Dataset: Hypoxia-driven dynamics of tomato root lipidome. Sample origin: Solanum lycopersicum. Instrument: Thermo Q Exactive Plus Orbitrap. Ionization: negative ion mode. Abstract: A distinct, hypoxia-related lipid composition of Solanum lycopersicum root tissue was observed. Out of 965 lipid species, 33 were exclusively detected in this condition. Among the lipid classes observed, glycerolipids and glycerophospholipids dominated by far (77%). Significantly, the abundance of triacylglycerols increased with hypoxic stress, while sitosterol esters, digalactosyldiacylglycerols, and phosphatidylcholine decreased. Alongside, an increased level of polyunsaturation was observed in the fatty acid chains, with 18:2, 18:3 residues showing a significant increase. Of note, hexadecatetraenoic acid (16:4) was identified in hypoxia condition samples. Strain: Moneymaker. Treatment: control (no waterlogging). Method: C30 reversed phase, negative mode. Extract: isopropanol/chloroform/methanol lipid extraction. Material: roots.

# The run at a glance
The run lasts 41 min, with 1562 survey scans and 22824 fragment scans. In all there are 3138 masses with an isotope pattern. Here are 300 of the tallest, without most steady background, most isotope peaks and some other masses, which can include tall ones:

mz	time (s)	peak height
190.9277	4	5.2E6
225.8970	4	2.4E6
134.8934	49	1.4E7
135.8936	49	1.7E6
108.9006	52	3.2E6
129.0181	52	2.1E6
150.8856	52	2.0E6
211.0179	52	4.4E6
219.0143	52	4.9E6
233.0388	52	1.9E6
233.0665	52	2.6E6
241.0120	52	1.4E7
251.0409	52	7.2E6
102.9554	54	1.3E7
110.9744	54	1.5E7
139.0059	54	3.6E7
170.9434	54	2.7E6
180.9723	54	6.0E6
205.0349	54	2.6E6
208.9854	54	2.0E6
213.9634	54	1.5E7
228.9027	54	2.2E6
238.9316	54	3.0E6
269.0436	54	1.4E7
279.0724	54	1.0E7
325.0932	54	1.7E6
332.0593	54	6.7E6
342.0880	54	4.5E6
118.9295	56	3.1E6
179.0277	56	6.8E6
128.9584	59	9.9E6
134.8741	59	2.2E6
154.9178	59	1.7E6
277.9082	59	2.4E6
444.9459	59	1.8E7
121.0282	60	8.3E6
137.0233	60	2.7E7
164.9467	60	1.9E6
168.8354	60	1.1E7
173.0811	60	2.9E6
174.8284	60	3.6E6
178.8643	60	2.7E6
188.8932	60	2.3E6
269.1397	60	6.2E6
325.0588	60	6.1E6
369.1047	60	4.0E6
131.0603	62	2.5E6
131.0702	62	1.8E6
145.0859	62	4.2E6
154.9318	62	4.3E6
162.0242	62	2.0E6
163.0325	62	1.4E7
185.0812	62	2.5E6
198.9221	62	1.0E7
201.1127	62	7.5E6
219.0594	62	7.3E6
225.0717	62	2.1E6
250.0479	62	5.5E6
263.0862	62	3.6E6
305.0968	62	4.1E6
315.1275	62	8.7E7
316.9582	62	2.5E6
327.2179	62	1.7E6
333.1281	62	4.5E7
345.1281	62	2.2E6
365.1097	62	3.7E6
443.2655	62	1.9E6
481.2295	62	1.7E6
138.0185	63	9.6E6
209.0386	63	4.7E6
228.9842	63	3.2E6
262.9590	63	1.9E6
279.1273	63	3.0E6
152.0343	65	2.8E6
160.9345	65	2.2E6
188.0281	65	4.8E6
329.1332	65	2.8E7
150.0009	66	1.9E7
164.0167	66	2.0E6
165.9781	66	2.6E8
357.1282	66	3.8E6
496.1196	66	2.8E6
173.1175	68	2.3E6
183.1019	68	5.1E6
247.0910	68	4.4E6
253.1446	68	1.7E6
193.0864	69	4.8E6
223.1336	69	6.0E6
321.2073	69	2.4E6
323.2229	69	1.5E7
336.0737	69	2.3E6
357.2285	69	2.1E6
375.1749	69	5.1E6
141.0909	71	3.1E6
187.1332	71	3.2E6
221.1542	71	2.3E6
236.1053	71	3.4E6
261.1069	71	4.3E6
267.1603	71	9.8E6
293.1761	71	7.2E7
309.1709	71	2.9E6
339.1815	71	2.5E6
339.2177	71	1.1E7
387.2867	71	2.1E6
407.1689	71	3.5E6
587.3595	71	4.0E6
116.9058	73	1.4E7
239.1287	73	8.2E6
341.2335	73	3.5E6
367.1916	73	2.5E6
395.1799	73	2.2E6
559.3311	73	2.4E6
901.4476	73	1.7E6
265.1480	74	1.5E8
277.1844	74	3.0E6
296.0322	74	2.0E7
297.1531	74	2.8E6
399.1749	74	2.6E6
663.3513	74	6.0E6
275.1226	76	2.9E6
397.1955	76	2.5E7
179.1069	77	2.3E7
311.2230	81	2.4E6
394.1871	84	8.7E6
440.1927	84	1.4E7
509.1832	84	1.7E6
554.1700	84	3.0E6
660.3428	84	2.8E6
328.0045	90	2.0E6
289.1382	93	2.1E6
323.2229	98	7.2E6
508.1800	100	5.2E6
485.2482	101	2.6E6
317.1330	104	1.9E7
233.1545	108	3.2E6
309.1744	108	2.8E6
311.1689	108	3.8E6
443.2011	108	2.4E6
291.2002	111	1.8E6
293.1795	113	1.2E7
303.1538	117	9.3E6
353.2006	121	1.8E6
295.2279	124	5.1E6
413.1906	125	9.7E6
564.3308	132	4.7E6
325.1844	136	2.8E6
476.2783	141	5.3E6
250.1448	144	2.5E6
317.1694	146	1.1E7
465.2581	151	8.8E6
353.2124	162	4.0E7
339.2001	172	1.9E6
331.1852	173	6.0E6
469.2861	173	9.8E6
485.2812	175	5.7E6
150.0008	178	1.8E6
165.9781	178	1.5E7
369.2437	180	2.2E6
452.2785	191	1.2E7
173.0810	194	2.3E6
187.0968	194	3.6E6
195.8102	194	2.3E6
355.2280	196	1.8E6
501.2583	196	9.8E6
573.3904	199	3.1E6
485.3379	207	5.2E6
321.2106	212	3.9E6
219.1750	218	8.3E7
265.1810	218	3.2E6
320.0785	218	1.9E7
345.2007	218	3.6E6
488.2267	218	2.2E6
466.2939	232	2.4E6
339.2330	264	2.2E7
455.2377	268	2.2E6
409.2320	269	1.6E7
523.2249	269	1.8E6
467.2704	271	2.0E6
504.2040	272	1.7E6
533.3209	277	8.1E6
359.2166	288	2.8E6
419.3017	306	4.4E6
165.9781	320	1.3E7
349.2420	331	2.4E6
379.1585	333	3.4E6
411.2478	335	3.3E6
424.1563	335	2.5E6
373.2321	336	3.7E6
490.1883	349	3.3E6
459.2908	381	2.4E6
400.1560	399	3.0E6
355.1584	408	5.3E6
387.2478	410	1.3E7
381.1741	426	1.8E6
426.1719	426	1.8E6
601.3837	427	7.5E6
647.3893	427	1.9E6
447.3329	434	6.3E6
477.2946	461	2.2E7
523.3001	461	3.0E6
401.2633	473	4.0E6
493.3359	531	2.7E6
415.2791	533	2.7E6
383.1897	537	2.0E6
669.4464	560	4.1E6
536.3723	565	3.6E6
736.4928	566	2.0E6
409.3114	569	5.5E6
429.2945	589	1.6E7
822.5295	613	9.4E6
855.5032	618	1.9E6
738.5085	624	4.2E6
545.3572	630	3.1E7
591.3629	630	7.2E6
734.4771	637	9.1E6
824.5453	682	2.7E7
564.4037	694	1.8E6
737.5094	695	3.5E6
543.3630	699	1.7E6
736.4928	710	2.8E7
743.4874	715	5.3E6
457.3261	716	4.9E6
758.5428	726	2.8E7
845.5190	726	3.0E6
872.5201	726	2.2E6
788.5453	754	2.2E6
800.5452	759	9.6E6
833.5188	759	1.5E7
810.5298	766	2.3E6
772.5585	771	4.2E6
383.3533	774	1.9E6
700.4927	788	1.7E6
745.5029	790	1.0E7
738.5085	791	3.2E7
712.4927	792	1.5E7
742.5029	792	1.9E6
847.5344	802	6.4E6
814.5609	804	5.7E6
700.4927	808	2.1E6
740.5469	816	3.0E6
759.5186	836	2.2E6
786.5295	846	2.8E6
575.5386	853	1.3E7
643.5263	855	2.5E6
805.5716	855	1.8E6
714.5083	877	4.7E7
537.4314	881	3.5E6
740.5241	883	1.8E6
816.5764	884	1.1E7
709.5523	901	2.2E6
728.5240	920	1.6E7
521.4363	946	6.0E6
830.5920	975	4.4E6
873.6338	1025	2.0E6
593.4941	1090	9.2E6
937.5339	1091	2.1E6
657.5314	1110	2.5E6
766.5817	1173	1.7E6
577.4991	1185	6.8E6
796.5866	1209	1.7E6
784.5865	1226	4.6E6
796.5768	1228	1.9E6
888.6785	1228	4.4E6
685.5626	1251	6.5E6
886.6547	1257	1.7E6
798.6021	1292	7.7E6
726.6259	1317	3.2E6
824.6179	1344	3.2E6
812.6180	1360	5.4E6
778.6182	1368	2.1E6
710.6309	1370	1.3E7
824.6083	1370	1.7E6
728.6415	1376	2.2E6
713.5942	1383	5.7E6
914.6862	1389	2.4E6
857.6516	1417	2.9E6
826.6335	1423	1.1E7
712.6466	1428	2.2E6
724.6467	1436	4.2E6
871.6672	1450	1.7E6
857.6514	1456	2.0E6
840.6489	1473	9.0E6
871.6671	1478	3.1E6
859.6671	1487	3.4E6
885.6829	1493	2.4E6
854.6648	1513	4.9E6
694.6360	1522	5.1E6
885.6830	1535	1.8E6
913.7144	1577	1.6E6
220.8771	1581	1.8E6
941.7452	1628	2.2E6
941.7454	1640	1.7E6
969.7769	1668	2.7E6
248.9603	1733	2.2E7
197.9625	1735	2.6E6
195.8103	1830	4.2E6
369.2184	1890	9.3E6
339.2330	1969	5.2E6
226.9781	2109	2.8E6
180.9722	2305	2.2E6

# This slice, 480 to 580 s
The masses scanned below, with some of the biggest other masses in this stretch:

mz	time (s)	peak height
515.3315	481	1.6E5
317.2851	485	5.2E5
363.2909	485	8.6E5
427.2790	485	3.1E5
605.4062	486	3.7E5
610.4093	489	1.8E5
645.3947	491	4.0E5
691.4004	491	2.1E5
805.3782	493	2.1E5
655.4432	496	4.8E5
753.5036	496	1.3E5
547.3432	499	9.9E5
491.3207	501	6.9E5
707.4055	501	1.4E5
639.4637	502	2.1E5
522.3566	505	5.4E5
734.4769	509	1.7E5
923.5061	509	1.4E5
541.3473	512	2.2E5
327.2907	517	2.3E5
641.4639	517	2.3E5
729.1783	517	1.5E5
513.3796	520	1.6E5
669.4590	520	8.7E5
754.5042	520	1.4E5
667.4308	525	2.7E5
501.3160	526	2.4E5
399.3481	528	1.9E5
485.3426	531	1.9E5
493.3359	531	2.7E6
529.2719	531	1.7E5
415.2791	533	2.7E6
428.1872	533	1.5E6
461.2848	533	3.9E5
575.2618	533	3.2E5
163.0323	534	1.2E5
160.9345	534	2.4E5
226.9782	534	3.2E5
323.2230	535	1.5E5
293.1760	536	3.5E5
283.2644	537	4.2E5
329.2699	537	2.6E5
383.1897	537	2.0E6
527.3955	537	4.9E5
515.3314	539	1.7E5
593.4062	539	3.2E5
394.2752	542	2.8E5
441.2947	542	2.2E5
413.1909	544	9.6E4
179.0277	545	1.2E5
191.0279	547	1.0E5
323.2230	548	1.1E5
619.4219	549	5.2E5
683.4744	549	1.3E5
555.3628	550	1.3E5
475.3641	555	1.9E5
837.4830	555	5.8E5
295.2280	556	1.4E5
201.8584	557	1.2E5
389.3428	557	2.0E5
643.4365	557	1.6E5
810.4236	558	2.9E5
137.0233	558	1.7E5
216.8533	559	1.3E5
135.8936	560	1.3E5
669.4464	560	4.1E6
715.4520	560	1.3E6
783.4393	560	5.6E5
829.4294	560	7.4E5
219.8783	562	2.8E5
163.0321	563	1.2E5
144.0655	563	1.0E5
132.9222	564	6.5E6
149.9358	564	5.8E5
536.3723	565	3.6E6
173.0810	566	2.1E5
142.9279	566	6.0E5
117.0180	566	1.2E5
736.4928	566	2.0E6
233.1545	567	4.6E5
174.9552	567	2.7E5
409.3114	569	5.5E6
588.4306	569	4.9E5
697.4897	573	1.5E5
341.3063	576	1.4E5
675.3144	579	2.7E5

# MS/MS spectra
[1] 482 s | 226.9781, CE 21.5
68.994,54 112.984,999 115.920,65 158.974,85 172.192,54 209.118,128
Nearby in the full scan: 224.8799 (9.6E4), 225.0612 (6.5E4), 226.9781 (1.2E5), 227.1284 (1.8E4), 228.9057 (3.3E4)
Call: Likely inorganic or metal-containing ion. This scan alone may not settle the call.

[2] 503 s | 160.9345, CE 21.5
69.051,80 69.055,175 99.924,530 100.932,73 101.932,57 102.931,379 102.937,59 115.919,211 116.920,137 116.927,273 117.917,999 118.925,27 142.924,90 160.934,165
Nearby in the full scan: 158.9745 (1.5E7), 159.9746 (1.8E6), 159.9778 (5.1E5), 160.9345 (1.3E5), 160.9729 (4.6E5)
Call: Likely inorganic or metal-containing ion. The spectrum may be mixed.

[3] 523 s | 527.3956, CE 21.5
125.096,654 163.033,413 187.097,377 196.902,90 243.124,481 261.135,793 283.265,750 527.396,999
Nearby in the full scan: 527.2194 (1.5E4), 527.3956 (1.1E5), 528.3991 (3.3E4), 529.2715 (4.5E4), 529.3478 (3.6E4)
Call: The ion is C30H55O7-.
Assigned peaks:
- 187.097 C9H15O4-
- 243.124 C12H19O5-
- 261.135 C12H21O6-
- 283.265 C18H35O2-
- 527.396 C30H55O7- precursor

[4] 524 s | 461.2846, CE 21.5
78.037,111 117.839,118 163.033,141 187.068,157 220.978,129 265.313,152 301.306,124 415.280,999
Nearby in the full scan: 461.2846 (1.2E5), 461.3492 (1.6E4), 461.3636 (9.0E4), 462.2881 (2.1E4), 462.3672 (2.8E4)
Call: Mass differences fit CH2O2 to 415.280. Candidate ion formulas, none certain: C26H41N2O3S-, score 0.27. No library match.

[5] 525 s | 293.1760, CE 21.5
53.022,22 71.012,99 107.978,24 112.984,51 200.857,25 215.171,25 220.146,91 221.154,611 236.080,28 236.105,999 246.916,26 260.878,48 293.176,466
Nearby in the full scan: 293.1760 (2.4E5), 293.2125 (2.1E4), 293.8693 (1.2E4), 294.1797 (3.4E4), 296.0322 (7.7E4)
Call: Likely formula C17H26O4 ([M-H]-, ion C17H25O4-).
Possible structures for C17H26O4 [M-H]- (probability):
- CC(C)(C)C1=CC(O)(CCC(=O)O)C=C(C(C)(C)C)C1=O 37%
- CCOC(=O)C1=CC(O)(C(C)(C)C)C(=O)C(C(C)(C)C)=C1 4%
- (3,5-ditert-butyl-4-hydroxyphenyl) 3-hydroxypropanoate, CC(C)(C)c1cc(OC(=O)CCO)cc(C(C)(C)C)c1O 4%
- other 55%
Assigned peaks:
- 221.154 C14H21O2- (C3H4O2 lost)
- 236.105 C13H16O4-•
- 293.176 C17H25O4- precursor

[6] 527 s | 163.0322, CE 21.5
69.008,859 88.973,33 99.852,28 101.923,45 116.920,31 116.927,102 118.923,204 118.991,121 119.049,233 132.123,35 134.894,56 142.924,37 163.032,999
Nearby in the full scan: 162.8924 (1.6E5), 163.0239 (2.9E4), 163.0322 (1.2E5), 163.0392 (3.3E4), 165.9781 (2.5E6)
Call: Likely inorganic or metal-containing ion. This scan alone may not settle the call. The spectrum may be mixed.

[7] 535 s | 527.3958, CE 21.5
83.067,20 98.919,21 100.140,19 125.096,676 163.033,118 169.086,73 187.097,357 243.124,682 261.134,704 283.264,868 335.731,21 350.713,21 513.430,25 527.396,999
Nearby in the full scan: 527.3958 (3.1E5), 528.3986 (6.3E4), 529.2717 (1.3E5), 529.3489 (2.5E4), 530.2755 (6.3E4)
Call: The ion is C30H55O7-.
Assigned peaks:
- 169.086 C9H13O3-
- 187.097 C9H15O4-
- 243.124 C12H19O5-
- 261.134 C12H21O6-
- 283.264 C18H35O2-
- 527.396 C30H55O7- precursor

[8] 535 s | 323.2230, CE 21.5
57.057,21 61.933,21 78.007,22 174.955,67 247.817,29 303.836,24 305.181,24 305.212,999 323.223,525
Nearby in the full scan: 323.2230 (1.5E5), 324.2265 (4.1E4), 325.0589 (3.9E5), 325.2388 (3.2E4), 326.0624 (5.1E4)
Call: The ion is C19H31O4-.
Assigned peaks:
- 305.212 C19H29O3- (H2O lost)
- 323.223 C19H31O4- precursor

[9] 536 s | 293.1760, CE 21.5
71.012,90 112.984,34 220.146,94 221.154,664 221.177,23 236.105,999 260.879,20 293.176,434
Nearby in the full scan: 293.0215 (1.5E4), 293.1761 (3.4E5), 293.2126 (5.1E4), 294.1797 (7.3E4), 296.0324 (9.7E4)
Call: Likely formula C17H26O4 ([M-H]-, ion C17H25O4-).
Possible structures for C17H26O4 [M-H]- (probability):
- CC(C)(C)C1=CC(O)(CCC(=O)O)C=C(C(C)(C)C)C1=O 37%
- CCOC(=O)C1=CC(O)(C(C)(C)C)C(=O)C(C(C)(C)C)=C1 4%
- (3,5-ditert-butyl-4-hydroxyphenyl) 3-hydroxypropanoate, CC(C)(C)c1cc(OC(=O)CCO)cc(C(C)(C)C)c1O 4%
- other 55%
Assigned peaks:
- 221.154 C14H21O2- (C3H4O2 lost)
- 236.105 C13H16O4-•
- 293.176 C17H25O4- precursor

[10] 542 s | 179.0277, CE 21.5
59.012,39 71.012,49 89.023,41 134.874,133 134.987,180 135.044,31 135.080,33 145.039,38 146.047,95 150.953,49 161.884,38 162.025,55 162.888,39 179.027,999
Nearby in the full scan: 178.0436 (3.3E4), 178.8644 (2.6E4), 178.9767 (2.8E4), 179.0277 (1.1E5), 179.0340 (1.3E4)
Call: Mass differences fit H2S to 145.039. Formula: undetermined. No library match.

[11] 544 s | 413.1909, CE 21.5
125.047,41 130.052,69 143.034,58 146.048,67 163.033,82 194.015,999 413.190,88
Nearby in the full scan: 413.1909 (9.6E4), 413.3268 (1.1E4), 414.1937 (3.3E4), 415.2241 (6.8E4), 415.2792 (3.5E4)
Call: Likely formula C23H30N2O3S ([M-H]-, ion C23H29N2O3S-).
Possible structures for C23H30N2O3S [M-H]- (probability):
- Cc1ccc2nc(S(=O)(=O)Cc3cc(C(C)(C)C)c(O)c(C(C)(C)C)c3)[nH]c2c1 (in silico) 15%
- other 85%
Assigned peaks:
- 163.033 C8H7N2S-
- 194.015 C8H6N2O2S-•
- 413.190 C23H29N2O3S- precursor

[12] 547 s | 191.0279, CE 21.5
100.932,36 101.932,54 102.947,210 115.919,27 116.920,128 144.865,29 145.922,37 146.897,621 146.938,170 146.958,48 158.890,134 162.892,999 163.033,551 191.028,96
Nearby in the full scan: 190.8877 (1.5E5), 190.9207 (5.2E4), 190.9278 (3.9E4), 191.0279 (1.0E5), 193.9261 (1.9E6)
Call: Likely inorganic or metal-containing ion. The spectrum may be mixed.

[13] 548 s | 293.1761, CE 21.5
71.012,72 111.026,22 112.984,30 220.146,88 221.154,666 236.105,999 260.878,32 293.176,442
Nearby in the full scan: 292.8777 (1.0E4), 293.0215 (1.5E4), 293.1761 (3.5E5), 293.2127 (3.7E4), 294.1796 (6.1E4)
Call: Likely formula C17H26O4 ([M-H]-, ion C17H25O4-).
Possible structures for C17H26O4 [M-H]- (probability):
- CC(C)(C)C1=CC(O)(CCC(=O)O)C=C(C(C)(C)C)C1=O 37%
- CCOC(=O)C1=CC(O)(C(C)(C)C)C(=O)C(C(C)(C)C)=C1 4%
- (3,5-ditert-butyl-4-hydroxyphenyl) 3-hydroxypropanoate, CC(C)(C)c1cc(OC(=O)CCO)cc(C(C)(C)C)c1O 4%
- other 55%
Assigned peaks:
- 221.154 C14H21O2- (C3H4O2 lost)
- 236.105 C13H16O4-•
- 293.176 C17H25O4- precursor

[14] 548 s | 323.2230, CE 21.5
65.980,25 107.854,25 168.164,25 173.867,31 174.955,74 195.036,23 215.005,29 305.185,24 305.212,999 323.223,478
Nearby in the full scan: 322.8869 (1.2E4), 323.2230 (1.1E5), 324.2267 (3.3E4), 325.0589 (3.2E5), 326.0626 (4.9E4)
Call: Likely formula C19H32O4 ([M-H]-, ion C19H31O4-). This scan alone may not settle the call.
Assigned peaks:
- 305.212 C19H29O3- (H2O lost)
- 323.223 C19H31O4- precursor

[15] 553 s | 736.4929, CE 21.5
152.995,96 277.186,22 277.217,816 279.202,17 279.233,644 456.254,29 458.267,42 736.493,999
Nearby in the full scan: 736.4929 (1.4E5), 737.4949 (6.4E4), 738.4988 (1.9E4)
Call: Likely formula C41H72NO8P ([M-H]-, ion C41H71NO8P-).
Assigned peaks:
- 277.217 C18H29O2-
- 279.233 C18H31O2-
- 458.267 C23H41NO6P-
- 736.493 C41H71NO8P- precursor

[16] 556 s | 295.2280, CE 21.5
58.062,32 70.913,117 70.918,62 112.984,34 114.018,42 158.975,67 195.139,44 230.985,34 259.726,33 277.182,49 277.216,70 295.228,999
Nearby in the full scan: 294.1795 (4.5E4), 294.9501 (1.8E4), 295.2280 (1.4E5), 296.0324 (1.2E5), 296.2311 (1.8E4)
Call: The ion is C18H31O3-.

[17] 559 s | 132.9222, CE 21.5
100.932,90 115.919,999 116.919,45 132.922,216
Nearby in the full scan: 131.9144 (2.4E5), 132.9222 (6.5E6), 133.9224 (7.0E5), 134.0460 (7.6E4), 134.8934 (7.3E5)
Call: Likely inorganic or metal-containing ion. This scan alone may not settle the call.

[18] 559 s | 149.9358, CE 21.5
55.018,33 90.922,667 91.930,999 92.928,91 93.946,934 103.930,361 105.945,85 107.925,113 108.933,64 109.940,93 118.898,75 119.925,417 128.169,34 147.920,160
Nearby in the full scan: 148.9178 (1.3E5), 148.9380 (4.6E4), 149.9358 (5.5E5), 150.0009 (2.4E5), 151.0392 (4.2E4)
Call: Likely inorganic or metal-containing ion.

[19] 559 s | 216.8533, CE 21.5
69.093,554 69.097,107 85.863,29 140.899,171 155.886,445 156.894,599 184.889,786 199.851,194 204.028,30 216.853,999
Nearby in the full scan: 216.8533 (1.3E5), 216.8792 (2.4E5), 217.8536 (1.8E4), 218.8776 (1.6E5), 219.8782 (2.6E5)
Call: Likely inorganic or metal-containing ion. The spectrum may be mixed.

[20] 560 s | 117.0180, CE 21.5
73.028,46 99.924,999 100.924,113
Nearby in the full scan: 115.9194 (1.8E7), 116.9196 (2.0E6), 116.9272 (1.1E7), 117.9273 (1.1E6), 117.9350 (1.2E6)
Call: Likely inorganic or metal-containing ion. This scan alone may not settle the call. The spectrum may be mixed.

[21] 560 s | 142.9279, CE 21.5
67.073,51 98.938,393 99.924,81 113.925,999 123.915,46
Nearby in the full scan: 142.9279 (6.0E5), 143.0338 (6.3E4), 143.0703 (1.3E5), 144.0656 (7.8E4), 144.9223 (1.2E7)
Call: Likely inorganic or metal-containing ion.

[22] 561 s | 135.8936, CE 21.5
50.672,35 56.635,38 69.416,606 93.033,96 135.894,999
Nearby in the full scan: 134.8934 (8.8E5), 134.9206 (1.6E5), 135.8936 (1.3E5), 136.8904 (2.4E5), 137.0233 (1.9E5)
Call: Likely inorganic or metal-containing ion. This scan alone may not settle the call.

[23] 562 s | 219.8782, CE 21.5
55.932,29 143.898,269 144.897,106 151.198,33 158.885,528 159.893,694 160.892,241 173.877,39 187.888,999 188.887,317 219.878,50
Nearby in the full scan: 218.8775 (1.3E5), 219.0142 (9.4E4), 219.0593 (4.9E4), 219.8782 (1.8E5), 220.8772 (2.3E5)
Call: Likely inorganic or metal-containing ion.

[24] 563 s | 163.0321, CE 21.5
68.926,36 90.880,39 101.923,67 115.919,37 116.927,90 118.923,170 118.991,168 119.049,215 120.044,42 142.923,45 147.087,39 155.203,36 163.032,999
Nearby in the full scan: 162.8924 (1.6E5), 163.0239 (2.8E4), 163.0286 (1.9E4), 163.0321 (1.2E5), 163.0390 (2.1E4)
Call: Likely inorganic or metal-containing ion. The spectrum may be mixed.

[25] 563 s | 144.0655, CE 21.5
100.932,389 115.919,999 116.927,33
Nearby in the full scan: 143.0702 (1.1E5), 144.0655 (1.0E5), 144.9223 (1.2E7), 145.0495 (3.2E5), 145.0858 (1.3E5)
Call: Likely inorganic or metal-containing ion.

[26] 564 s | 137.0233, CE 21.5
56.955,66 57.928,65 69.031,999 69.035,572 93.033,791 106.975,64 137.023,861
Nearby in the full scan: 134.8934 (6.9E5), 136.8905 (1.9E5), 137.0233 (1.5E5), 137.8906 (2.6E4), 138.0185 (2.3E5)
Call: Mass differences fit CO2 to 93.033. Formula: undetermined. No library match. The spectrum may be mixed.

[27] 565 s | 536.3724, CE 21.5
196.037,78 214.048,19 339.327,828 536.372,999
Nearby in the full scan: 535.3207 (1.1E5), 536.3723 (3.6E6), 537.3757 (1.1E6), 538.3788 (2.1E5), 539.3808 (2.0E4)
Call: Tentatively the lipid LPE 22:0 (C27H56NO7P, [M-H]-).
Assigned peaks:
- 196.037 C5H11NO5P-
- 339.327 C22H43O2-
- 536.372 C27H55NO7P- precursor

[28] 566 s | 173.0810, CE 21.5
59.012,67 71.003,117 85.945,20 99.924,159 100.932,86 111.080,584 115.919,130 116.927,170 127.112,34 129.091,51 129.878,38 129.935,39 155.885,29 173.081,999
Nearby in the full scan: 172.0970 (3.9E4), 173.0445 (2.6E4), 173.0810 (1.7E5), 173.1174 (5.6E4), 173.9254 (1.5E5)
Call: Likely inorganic or metal-containing ion. This scan alone may not settle the call.

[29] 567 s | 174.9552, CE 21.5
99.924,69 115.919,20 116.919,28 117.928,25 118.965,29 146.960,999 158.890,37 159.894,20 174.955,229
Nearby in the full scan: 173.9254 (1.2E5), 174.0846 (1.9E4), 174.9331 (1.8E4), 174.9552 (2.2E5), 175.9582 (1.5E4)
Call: Likely inorganic or metal-containing ion.

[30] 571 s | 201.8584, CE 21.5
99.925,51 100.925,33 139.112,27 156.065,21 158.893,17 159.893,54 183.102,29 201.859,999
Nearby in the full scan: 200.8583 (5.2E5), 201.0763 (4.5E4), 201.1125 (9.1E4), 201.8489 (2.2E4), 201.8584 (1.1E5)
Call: Likely inorganic or metal-containing ion. The spectrum may be mixed.

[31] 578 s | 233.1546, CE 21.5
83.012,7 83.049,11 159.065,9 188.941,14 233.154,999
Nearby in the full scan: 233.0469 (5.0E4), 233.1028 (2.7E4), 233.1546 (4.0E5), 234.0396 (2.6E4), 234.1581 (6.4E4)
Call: Ion formula probably C15H21O2-. Another ion of the same compound would help confirm this.

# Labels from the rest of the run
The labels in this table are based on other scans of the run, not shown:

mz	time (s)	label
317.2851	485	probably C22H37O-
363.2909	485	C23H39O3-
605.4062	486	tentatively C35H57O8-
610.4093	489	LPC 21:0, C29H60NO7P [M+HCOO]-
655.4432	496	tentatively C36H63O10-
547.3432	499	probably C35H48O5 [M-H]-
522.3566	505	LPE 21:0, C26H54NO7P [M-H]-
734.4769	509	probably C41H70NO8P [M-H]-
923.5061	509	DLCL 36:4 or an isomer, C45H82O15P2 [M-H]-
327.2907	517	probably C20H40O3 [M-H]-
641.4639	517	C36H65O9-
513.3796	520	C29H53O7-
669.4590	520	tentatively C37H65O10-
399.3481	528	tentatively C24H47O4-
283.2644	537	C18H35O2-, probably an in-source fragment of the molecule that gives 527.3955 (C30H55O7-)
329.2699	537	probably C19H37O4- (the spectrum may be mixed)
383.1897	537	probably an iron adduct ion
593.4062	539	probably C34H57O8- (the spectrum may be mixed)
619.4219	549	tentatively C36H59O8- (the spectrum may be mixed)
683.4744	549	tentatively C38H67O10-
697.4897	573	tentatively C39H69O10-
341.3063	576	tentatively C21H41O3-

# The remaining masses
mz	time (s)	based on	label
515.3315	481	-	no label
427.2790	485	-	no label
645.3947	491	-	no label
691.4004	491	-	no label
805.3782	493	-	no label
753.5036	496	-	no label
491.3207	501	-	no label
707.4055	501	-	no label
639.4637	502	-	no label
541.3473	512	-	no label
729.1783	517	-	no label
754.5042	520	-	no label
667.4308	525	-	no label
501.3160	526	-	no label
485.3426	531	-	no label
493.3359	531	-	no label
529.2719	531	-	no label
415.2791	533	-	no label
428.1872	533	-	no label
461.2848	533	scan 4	no label
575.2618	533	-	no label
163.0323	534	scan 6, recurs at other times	probably an inorganic or metal-containing ion (perhaps background, or a peak's tail)
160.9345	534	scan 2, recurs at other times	probably an inorganic or metal-containing ion (perhaps background, or a peak's tail)
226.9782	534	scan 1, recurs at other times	probably an inorganic or metal-containing ion (perhaps background, or a peak's tail)
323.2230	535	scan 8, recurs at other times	C19H31O4- (perhaps background, or a peak's tail)
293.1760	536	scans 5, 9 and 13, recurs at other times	probably C17H26O4 [M-H]- (perhaps background, or a peak's tail)
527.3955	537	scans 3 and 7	C30H55O7-
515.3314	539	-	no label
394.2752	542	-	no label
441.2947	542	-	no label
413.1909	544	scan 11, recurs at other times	probably C23H30N2O3S [M-H]- (perhaps background, or a peak's tail)
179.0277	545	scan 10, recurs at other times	no label (perhaps background, or a peak's tail)
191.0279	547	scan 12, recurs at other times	probably an inorganic or metal-containing ion (perhaps background, or a peak's tail)
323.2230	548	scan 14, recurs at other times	probably C19H32O4 [M-H]- (perhaps background, or a peak's tail)
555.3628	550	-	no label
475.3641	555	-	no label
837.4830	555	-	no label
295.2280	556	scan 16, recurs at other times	probably C18H31O3- (perhaps background, or a peak's tail)
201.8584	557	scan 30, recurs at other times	probably an inorganic or metal-containing ion (perhaps background, or a peak's tail)
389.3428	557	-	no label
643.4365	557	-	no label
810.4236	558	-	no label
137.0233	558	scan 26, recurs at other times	no label (perhaps background, or a peak's tail)
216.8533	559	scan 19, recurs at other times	probably an inorganic or metal-containing ion (perhaps background, or a peak's tail)
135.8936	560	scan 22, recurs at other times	probably an inorganic or metal-containing ion (perhaps background, or a peak's tail)
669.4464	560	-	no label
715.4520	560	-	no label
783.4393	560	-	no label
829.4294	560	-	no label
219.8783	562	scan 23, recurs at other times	probably an inorganic or metal-containing ion (perhaps background, or a peak's tail)
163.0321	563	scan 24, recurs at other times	probably an inorganic or metal-containing ion (perhaps background, or a peak's tail)
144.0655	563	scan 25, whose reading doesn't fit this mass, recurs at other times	no label (perhaps background, or a peak's tail)
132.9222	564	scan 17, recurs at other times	probably an inorganic or metal-containing ion (perhaps background, or a peak's tail)
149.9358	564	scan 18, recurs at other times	probably an inorganic or metal-containing ion (perhaps background, or a peak's tail)
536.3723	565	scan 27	tentatively LPE 22:0, C27H56NO7P [M-H]-
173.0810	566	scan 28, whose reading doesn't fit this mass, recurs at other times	no label (perhaps background, or a peak's tail)
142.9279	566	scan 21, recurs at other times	probably an inorganic or metal-containing ion (perhaps background, or a peak's tail)
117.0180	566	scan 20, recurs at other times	probably an inorganic or metal-containing ion (perhaps background, or a peak's tail)
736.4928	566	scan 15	probably C41H72NO8P [M-H]-
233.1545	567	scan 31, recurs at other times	tentatively C15H21O2- (perhaps background, or a peak's tail)
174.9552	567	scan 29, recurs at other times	probably an inorganic or metal-containing ion (perhaps background, or a peak's tail)
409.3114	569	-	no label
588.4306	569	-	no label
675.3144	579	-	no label